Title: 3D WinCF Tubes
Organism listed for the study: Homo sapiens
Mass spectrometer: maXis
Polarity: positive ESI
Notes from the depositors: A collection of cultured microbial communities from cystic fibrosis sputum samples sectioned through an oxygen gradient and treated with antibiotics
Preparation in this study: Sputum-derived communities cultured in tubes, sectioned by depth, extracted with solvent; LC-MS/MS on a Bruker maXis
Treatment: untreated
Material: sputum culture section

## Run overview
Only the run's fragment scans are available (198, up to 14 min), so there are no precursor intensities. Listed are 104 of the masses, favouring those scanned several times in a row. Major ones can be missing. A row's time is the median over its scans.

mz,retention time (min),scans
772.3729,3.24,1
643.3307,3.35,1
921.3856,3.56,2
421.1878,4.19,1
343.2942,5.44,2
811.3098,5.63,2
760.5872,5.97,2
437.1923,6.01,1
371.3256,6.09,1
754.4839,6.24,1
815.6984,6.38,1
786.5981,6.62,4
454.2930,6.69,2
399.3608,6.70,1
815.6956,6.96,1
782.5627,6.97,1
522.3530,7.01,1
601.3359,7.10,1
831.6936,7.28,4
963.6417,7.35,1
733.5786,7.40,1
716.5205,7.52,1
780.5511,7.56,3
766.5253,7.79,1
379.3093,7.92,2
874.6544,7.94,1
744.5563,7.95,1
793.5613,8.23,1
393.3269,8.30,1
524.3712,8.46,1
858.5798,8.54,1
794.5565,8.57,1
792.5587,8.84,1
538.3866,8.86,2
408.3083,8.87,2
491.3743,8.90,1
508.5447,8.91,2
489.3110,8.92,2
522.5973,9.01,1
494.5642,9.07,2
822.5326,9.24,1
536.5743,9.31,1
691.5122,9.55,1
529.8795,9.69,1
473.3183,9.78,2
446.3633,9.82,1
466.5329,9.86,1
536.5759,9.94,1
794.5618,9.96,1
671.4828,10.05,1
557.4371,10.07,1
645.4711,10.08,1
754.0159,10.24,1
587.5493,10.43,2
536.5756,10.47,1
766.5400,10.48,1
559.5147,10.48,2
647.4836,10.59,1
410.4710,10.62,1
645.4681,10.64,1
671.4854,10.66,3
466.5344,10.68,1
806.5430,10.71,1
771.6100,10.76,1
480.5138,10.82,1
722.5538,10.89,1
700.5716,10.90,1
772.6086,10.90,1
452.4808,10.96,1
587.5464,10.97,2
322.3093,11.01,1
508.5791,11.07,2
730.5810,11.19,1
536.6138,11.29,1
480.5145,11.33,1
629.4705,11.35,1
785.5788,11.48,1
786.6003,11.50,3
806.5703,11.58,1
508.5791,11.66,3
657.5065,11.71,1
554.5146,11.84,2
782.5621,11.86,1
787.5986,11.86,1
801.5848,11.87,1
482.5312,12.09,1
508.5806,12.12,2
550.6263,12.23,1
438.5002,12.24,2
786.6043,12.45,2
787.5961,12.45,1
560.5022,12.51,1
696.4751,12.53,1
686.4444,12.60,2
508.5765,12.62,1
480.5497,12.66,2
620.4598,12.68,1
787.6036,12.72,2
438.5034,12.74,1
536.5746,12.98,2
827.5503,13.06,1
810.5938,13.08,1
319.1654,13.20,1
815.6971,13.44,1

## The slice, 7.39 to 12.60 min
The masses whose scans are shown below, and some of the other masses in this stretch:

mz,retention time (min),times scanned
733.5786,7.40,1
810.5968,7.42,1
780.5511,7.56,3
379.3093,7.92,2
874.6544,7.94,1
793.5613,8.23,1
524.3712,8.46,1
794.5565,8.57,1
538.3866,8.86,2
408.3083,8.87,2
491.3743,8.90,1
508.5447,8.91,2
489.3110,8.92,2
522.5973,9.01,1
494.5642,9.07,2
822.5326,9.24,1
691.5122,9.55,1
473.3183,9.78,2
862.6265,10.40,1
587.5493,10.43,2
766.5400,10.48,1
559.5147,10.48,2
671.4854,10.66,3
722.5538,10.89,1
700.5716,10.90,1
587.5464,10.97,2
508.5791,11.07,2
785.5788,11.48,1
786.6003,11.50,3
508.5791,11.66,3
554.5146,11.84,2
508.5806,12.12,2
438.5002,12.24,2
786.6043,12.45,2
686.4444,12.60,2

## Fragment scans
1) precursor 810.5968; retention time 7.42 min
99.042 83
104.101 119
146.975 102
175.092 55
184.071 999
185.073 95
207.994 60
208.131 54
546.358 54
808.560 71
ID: Level 3: PC 38:4 | C46H84NO8P | [M+H]+.
Peaks: 99.042 C5H7O2+; 208.131 C12H18NO2+

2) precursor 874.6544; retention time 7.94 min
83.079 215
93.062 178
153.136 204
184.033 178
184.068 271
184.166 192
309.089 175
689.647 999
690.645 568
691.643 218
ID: Lipid: PS 42:1 (C48H92NO10P, [M+H]+). Sum composition; the individual chains are not resolved.
Peaks: 689.647 C45H85O4+ loss of C3H8NO6P; 690.645 C41H89NO4P+ loss of C7H4O6

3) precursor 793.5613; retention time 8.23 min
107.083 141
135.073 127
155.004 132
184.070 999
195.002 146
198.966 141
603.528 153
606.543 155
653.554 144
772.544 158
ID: Ion formula probably C45H79NO8P+. What was isolated is the M+1 isotope of that ion.

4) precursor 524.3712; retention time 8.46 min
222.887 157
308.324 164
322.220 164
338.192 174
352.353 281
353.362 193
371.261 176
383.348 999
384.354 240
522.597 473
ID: Fragments are those of a lysophosphatidylethanolamine. Mass fits LPE 21:0, C26H54NO7P, as [M+H]+. The spectrum gives chain length, not branching or attachment site.
Peaks: 352.353 C23H46NO+ loss of C3H9O6P; 383.348 C24H47O3+ loss of C2H8NO4P

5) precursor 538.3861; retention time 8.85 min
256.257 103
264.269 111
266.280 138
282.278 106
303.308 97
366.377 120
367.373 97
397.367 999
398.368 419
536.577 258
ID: Level 3: LPE 22:0 | C27H56NO7P | [M+H]+.
Peaks: 264.269 C18H34N+; 282.278 C18H36NO+; 397.367 C25H49O3+ loss of C2H8NO4P

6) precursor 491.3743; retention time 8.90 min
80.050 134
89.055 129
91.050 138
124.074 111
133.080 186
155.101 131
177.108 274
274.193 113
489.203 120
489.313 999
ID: Formula: undetermined. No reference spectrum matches.

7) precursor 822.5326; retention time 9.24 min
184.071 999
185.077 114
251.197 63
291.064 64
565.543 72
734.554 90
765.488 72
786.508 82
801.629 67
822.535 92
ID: Ion formula probably C45H77NO10P+. This spectrum alone may not be enough to confirm it.

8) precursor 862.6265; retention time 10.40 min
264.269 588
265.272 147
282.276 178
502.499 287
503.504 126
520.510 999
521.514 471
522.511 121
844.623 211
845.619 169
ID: Tentative: Hex2Cer 18:1;O2/16:0 (C46H87NO13, [M+H]+).
Peaks: 264.269 C18H34N+; 282.276 C18H36NO+; 502.499 C34H64NO+; 520.510 C34H66NO2+

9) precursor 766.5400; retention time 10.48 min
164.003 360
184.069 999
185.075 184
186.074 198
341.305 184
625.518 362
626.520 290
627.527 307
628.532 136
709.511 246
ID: Ion formula probably C43H77NO8P+. Estimated probability 0.57.
Peaks: 341.305 C21H41O3+; 625.518 C41H69O4+ loss of C2H8NO4P; 626.520 C37H73NO4P+ loss of C6H4O4; 709.511 C41H74O7P+ loss of C2H3NO

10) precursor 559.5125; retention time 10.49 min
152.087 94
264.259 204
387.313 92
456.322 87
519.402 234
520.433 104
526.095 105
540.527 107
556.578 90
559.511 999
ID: Ion formula probably C34H68N2NaO2+. Another ion of the same compound would help confirm this.

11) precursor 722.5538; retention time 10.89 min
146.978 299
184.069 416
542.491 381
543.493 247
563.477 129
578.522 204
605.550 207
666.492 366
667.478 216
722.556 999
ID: Ion formula C40H77NNaO8+; adduct and structure open. Another ion of the same compound would help confirm this. Estimated probability 0.92.
Peaks: 542.491 C34H65NNaO2+ loss of C6H12O6; 543.493 C33H67O5+ loss of C7H10NNaO3; 666.492 C36H69NNaO8+ loss of C4H8; 722.556 precursor

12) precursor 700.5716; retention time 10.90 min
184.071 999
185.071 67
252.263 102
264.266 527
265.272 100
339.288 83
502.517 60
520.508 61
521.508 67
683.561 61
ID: hexosylceramide; HexCer 18:1;O2/16:0; C40H77NO8; [M+H]+.
Peaks: 264.266 C18H34N+; 339.288 C21H39O3+; 520.508 C34H66NO2+ loss of C6H12O6; 521.508 C38H65+

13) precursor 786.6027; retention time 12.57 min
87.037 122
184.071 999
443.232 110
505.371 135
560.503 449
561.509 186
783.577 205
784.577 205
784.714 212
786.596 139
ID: [M+H]+ of PC 36:2, C44H84NO8P (rule-based lipid annotation).
Peaks: 560.503 C36H66NO3+; 786.596 precursor

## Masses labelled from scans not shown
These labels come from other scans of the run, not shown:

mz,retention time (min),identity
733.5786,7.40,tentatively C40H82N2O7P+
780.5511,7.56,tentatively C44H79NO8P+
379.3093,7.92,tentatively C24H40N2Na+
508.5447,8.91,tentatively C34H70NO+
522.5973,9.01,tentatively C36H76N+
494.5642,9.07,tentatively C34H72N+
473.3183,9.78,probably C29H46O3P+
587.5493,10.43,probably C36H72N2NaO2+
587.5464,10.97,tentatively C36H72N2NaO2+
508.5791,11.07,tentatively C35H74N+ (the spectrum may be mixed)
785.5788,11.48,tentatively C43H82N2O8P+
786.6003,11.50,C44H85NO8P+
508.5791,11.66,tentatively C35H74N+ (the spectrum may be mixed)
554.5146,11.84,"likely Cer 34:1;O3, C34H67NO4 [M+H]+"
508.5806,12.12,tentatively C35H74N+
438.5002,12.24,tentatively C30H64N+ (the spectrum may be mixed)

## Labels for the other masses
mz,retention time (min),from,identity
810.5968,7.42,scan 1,"PC 38:4, C46H84NO8P [M+H]+"
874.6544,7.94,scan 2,"PS 42:1, C48H92NO10P [M+H]+"
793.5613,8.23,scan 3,perhaps an isotope peak of C45H79NO8P+
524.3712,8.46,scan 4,"LPE 21:0, C26H54NO7P [M+H]+"
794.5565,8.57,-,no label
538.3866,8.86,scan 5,"LPE 22:0, C27H56NO7P [M+H]+"
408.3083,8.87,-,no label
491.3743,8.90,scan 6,no label
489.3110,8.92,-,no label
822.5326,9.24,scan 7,tentatively C45H77NO10P+
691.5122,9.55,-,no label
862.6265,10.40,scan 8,"tentatively Hex2Cer 18:1;O2/16:0 or an isomer, C46H87NO13 [M+H]+"
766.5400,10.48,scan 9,tentatively C43H77NO8P+
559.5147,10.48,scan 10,tentatively C34H68N2NaO2+
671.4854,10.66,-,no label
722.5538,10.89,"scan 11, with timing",probably [M+Na]+ of the molecule that gives 700.5716 (HexCer 18:1;O2/16:0)
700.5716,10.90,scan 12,"HexCer 18:1;O2/16:0, C40H77NO8 [M+H]+"
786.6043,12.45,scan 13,"PC 36:2, C44H84NO8P [M+H]+"
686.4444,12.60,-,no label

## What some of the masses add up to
- At 10.90 min, 2 masses probably come from one molecule, HexCer 18:1;O2/16:0 (C40H77NO8): 700.5716 [M+H]+ and 722.5538 [M+Na]+.